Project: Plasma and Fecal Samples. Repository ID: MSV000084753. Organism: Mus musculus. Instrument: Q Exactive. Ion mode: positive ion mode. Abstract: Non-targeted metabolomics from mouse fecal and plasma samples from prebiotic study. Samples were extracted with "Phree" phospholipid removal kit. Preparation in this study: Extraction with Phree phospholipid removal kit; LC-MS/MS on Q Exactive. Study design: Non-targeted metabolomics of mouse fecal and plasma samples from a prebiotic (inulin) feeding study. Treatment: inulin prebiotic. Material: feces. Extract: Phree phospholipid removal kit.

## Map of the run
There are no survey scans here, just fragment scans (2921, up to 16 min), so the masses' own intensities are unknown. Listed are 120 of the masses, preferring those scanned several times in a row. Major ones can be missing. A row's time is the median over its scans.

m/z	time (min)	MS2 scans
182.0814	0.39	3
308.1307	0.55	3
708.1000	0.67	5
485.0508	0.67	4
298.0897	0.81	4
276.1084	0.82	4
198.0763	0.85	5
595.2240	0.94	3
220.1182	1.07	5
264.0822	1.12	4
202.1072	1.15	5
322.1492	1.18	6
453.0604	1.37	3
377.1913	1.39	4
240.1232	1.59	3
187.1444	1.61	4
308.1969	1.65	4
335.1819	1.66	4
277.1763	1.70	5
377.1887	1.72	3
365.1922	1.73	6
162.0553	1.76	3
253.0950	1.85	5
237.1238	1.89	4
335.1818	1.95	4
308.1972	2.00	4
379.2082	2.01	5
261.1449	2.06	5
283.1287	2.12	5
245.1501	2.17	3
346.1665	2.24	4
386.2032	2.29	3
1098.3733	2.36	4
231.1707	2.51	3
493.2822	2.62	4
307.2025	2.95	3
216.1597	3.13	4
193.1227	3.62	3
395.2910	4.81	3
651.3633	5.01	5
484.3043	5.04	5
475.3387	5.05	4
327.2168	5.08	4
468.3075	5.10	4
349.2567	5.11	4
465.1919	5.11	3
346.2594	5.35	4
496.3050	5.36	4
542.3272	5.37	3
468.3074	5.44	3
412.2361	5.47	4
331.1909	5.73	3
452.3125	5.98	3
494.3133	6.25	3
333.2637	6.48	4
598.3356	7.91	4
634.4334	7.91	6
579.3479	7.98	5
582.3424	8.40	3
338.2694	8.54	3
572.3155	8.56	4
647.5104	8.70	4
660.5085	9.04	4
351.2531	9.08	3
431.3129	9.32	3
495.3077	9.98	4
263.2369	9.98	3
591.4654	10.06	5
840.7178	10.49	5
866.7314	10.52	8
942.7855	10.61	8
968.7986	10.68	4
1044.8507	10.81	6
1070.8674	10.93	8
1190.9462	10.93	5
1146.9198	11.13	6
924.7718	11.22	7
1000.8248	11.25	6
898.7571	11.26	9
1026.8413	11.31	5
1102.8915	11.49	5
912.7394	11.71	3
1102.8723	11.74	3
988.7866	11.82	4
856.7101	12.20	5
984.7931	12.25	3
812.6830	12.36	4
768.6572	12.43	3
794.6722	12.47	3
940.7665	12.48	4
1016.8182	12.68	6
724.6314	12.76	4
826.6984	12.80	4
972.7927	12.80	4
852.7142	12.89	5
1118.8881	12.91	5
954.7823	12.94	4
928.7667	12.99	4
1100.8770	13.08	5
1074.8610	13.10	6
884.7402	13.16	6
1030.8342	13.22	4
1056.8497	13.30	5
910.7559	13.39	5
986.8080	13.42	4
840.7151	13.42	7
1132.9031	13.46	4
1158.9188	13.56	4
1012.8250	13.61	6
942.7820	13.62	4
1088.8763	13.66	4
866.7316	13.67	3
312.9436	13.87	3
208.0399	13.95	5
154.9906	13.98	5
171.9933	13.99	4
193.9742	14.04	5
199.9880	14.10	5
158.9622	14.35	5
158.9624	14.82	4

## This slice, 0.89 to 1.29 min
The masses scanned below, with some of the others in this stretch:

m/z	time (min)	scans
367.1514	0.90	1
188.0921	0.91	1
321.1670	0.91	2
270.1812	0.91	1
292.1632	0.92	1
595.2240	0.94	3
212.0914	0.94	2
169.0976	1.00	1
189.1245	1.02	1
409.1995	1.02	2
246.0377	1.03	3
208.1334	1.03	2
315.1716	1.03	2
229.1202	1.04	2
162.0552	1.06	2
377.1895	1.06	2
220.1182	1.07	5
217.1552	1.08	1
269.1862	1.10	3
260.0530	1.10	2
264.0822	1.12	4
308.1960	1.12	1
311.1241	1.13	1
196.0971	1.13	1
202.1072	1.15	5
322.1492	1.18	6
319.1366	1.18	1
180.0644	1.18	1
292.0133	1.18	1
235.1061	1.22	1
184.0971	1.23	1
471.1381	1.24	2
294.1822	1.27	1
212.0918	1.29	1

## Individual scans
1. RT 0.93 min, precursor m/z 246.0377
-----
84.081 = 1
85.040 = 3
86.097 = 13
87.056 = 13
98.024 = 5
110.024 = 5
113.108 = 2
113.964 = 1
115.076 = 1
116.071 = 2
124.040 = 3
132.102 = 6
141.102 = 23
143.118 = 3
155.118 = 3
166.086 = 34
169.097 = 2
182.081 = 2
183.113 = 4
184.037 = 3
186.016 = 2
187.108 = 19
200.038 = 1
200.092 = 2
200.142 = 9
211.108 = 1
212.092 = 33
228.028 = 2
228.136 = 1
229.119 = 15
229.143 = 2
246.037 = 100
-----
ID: Composition C10H9NNaO5+; not identified further. Another ion of the same compound would help confirm this. Some main peaks are unassigned, so the spectrum may be mixed.

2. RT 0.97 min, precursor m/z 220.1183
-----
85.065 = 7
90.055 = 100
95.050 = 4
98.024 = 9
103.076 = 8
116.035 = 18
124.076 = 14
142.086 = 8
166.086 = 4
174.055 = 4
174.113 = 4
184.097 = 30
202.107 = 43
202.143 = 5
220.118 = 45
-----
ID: [M+H]+, C9H17NO5, CC(C)(CO)C(O)C(=O)NCCC(=O)O, pantothenic acid [level 2]. Compound class: Organooxygen compounds.
Peak assignments: 85.065 C5H9O+; 90.055 C3H8NO2+; 95.050 C6H7O+; 98.024 C4H4NO2+; 103.076 C5H11O2+ (piece *C(O)C(C)(C)CO); 116.035 C4H6NO3+ (piece *C(=O)NCCC(=O)O); 124.076 C7H10NO+; 142.086 C7H12NO2+ loss of C2H6O3; 166.086 C9H12NO2+ loss of 3 H2O; 174.113 C8H16NO3+ loss of CH2O2; 184.097 C9H14NO3+ loss of 2 H2O; 202.107 C9H16NO4+ loss of H2O; 220.118 precursor

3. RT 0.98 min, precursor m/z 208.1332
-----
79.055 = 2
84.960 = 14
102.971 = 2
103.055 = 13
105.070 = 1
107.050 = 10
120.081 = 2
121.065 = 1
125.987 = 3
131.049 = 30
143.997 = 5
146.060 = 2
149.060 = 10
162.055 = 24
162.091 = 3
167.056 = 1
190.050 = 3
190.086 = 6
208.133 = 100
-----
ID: Composition C12H18NO2+; not identified further. Confidence 0.98.
Peak assignments: 79.055 C6H7+; 103.055 C8H7+; 105.070 C8H9+; 107.050 C7H7O+; 120.081 C8H10N+ loss of C4H8O2; 131.049 C9H7O+; 146.060 C9H8NO+; 149.060 C9H9O2+ loss of C3H9N; 162.091 C10H12NO+ loss of C2H6O; 208.133 precursor

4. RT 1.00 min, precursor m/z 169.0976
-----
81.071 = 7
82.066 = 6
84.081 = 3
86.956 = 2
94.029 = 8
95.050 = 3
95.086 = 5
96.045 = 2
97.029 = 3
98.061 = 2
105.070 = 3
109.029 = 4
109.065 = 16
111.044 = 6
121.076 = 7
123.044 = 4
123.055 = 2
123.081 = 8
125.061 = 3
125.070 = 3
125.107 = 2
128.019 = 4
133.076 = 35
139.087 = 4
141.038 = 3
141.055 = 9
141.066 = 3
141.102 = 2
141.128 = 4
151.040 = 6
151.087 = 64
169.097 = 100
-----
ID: Likely formula C8H12N2O2 ([M+H]+, ion C8H13N2O2+). Confidence 0.82.
Peak assignments: 81.071 C6H9+ loss of C2H4N2O2; 82.066 C5H8N+ loss of C3H5NO2; 84.081 C5H10N+ loss of C3H3NO2; 94.029 C5H4NO+ loss of C3H9NO; 95.050 C6H7O+ loss of C2H6N2O; 95.086 C7H11+ loss of CH2N2O2; 97.029 C5H5O2+ loss of C3H8N2; 109.029 C6H5O2+ loss of C2H8N2; 109.065 C7H9O+ loss of CH4N2O; 111.044 C6H7O2+ loss of C2H6N2; 121.076 C7H9N2+ loss of CH4O2; 123.044 C7H7O2+ loss of CH6N2; 125.061 C7H9O2+ loss of CH4N2; 133.076 C8H9N2+ loss of 2 H2O; 139.087 C7H11N2O+ loss of CH2O; 141.066 C6H9N2O2+ loss of C2H4; 151.087 C8H11N2O+ loss of H2O; 169.097 precursor

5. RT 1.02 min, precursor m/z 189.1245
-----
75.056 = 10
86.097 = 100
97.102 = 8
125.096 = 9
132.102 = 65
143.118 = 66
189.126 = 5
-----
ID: Likely formula C8H16N2O3 ([M+H]+, ion C8H17N2O3+). Confidence 0.96. Likely class: Carboxylic acids and derivatives.
Chance of each structure for C8H16N2O3 [M+H]+: Gly-Ile, CCC(C)C(NC(=O)CN)C(=O)O: 0.15; Gly-Leu, CC(C)CC(NC(=O)CN)C(=O)O: 0.12; none of these: 0.73
Peak assignments: 75.056 C2H7N2O+; 86.097 C5H12N+; 97.102 C7H13+ loss of CH4N2O3; 132.102 C6H14NO2+ loss of C2H3NO; 143.118 C7H15N2O+ loss of CH2O2; 189.126 precursor

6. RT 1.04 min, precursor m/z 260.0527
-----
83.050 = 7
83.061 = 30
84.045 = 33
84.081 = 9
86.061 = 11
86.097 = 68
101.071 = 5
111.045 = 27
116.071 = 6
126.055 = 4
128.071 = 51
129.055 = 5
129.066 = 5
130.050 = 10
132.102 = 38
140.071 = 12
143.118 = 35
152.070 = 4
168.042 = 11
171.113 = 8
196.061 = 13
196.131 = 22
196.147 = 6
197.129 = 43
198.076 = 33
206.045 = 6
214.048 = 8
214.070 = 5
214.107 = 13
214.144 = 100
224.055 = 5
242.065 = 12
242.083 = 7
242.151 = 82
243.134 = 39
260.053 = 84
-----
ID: Low-mass fragments fit 140.071 C7H10NO2+, 130.050 C5H8NO3+, 116.071 C5H10NO2+, 111.045 C6H7O2+, 86.061 C4H8NO+, 84.045 C4H6NO+, 83.050 C5H7O+. Commonly read as 84.045 (glutamate or glutamine fragment), though other structures fit. No confident formula. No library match.

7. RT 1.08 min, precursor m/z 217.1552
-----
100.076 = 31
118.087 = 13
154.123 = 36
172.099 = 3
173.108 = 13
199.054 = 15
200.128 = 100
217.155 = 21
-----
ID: Likely formula C10H20N2O3 ([M+H]+, ion C10H21N2O3+). Confidence 0.97. Likely class: Carboxylic acids and derivatives.
Chance of each structure for C10H20N2O3 [M+H]+: 2-(5-aminopentanoylamino)-3-methylbutanoic acid, CC(C)C(NC(=O)CCCCN)C(=O)O: 0.15; none of these: 0.85
Peak assignments: 100.076 C5H10NO+; 118.087 C5H12NO2+ loss of C5H9NO; 154.123 C9H16NO+ loss of CH5NO2; 200.128 C10H18NO3+ loss of NH3; 217.155 precursor

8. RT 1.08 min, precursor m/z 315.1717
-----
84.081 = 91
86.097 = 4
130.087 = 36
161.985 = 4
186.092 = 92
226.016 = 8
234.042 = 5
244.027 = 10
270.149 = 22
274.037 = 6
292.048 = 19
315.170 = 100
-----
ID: Composition C18H23N2O3+; not identified further. Confidence 0.98.
Peak assignments: 84.081 C5H10N+; 130.087 C6H12NO2+; 186.092 C12H12NO+; 270.149 C17H20NO2+ loss of CH3NO; 315.170 precursor

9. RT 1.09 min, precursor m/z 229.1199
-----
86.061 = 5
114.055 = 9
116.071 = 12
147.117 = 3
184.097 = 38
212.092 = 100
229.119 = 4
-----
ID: Likely formula C10H16N2O4 ([M+H]+, ion C10H17N2O4+). Confidence 0.97. Likely class: Carboxylic acids and derivatives.
Chance of each structure for C10H16N2O4 [M+H]+: NC(=O)CCCC(=O)N1CCCC1C(=O)O (in silico): 0.21; none of these: 0.79
Peak assignments: 86.061 C4H8NO+; 114.055 C5H8NO2+; 116.071 C5H10NO2+; 184.097 C9H14NO3+ loss of CH3NO; 212.092 C10H14NO4+ loss of NH3; 229.119 precursor

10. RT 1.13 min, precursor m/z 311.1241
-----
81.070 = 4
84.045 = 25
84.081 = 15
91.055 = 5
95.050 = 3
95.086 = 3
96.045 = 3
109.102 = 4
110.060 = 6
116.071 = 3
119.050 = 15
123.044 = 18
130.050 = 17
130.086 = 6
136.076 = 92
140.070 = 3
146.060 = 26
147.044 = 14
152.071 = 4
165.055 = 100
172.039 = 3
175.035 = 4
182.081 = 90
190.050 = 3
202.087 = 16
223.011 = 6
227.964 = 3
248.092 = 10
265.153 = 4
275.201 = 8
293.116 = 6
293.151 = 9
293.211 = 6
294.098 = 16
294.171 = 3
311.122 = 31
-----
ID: [M+H]+ of C14H18N2O6. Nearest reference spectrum Glutamyltyrosine, NC(CCC(O)=NC(Cc1ccc(O)cc1)C(=O)O)C(=O)O; the fit is partial, so an isomer is as likely. Compound class: Organic acids and derivatives > Carboxylic acids and derivatives.
Peak assignments: 84.045 C4H6NO+; 119.050 C8H7O+; 123.044 C7H7O2+; 130.050 C5H8NO3+; 136.076 C8H10NO+; 147.044 C9H7O2+; 165.055 C9H9O3+; 182.081 C9H12NO3+; 202.087 C12H12NO2+; 248.092 C13H14NO4+ loss of CH5NO2; 294.098 C14H16NO6+ loss of NH3; 311.122 precursor

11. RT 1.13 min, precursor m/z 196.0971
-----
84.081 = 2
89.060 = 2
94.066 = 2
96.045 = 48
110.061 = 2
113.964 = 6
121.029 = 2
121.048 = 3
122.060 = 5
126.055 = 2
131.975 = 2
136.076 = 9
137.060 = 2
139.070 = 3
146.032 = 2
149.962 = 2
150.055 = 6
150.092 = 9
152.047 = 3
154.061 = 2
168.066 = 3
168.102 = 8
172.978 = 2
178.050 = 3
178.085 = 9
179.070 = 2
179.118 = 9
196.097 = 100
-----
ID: Likely formula C10H13NO3 ([M+H]+, ion C10H14NO3+). Confidence 0.80.
Peak assignments: 96.045 C5H6NO+; 122.060 C7H8NO+ loss of C3H6O2; 126.055 C6H8NO2+ loss of C4H6O; 136.076 C8H10NO+ loss of C2H4O2; 137.060 C8H9O2+ loss of C2H5NO; 150.055 C8H8NO2+ loss of C2H6O; 150.092 C9H12NO+ loss of CH2O2; 168.066 C8H10NO3+ loss of C2H4; 168.102 C9H14NO2+ loss of CO; 196.097 precursor

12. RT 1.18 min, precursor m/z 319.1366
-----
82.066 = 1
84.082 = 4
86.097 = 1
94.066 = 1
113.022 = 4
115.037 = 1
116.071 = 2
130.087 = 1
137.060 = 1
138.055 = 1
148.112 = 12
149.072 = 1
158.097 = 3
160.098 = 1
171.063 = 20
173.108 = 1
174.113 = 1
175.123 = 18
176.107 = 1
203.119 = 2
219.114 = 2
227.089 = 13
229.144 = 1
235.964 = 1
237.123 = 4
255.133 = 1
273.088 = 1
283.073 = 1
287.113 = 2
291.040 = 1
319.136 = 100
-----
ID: Low-mass fragments fit 174.113 C8H16NO3+, 116.071 C5H10NO2+, 94.066 C6H8N+, 86.097 C5H12N+, 84.082 C5H10N+. Commonly read as 84.082 (lysine or pipecolate immonium), though other structures fit. No confident formula. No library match.

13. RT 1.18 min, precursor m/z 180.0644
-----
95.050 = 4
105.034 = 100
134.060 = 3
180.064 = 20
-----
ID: Composition C9H10NO3+; not identified further. Confidence 1.00. Likely class: Benzene and substituted derivatives.
Peak assignments: 105.034 C7H5O+ loss of C2H5NO2; 180.064 precursor

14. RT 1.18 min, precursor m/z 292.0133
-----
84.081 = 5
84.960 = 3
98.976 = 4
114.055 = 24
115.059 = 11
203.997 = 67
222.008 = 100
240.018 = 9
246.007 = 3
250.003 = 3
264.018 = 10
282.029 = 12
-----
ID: Likely metal adduct ion. Confidence 0.63.

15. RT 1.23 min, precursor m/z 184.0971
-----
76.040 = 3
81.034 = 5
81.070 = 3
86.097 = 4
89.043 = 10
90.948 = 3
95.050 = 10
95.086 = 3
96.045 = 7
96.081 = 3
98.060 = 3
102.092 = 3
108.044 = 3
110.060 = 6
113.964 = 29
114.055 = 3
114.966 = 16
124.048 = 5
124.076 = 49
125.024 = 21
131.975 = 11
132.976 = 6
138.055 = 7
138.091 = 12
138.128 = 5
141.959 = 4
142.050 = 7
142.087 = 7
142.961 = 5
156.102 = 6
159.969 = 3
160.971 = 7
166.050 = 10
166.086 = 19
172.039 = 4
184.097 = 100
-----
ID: Composition C9H14NO3+; not identified further. Confidence 0.99.
Peak assignments: 76.040 C2H6NO2+; 81.034 C5H5O+; 81.070 C6H9+; 86.097 C5H12N+ loss of C4H2O3; 95.050 C6H7O+ loss of C3H7NO2; 95.086 C7H11+ loss of C2H3NO3; 96.045 C5H6NO+ loss of C4H8O2; 96.081 C6H10N+ loss of C3H4O3; 98.060 C5H8NO+ loss of C4H6O2; 102.092 C5H12NO+ loss of C4H2O2; 108.044 C6H6NO+ loss of C3H8O2; 110.060 C6H8NO+ loss of C3H6O2; 114.055 C5H8NO2+ loss of C4H6O; 124.076 C7H10NO+ loss of C2H4O2; 125.024 C6H5O3+ loss of C3H9N; 138.055 C7H8NO2+ loss of C2H6O; 138.091 C8H12NO+ loss of CH2O2; 142.050 C6H8NO3+ loss of C3H6; 142.087 C7H12NO2+ loss of C2H2O; 156.102 C8H14NO2+ loss of CO; 166.086 C9H12NO2+ loss of H2O; 184.097 precursor

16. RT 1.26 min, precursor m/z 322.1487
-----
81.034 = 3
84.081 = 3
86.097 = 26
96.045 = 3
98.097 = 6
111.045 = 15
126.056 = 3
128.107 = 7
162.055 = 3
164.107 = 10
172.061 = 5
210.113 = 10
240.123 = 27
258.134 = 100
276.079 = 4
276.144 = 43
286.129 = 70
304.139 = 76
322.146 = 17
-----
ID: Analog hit: a known compound | CC(C)(C)C(N)C(=O)OCC(=O)C(O)C(O)C(O)CO | [M+H]+ | delta +27.9949 | +CO. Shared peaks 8, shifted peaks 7. Likely C13H23NO8, observed as [M+H]+. The link is tentative.
Peak assignments: 84.081 C5H10N+; 86.097 C5H12N+; 98.097 C6H12N+; 128.107 C7H14NO+; 164.107 C10H14NO+; 210.113 C11H16NO3+; 240.123 C12H18NO4+; 258.134 C12H20NO5+ loss of CH2O2 + H2O; 276.144 C12H22NO6+ loss of CH2O2; 286.129 C13H20NO6+ loss of 2 H2O; 304.139 C13H22NO7+ loss of H2O

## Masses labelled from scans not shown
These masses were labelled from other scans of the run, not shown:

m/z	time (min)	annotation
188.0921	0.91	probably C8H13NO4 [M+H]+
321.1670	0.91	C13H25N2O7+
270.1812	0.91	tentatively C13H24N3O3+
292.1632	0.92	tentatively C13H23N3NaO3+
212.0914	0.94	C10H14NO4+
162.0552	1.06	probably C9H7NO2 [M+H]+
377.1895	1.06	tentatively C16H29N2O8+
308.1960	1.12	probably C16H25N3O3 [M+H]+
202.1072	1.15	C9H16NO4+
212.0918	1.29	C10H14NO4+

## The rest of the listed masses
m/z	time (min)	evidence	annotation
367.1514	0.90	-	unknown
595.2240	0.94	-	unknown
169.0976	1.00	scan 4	probably C8H12N2O2 [M+H]+
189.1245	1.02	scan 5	probably C8H16N2O3 [M+H]+
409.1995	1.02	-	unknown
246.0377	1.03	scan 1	probably C10H9NNaO5+ (the spectrum may be mixed)
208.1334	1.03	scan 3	C12H18NO2+
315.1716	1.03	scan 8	C18H23N2O3+
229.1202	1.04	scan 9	probably C10H16N2O4 [M+H]+
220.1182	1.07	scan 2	putatively pantothenic acid, C9H17NO5 [M+H]+
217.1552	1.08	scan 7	probably C10H20N2O3 [M+H]+
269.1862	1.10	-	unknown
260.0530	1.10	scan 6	unknown
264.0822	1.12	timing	probably [M+2Na-H]+ of the molecule that gives 220.1182 (putatively pantothenic acid)
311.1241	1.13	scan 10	tentatively Glutamyltyrosine or an isomer, C14H18N2O6 [M+H]+
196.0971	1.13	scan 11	probably C10H13NO3 [M+H]+
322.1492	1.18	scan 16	probably C13H23NO8 [M+H]+
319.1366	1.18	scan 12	unknown
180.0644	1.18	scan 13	C9H10NO3+
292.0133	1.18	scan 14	probably a metal adduct ion
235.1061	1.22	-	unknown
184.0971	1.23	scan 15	C9H14NO3+
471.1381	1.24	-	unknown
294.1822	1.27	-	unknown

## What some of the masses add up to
- At 1.07 min, 2 masses probably come from one molecule, putatively pantothenic acid (C9H17NO5): 220.1182 [M+H]+ and 264.0822 [M+2Na-H]+.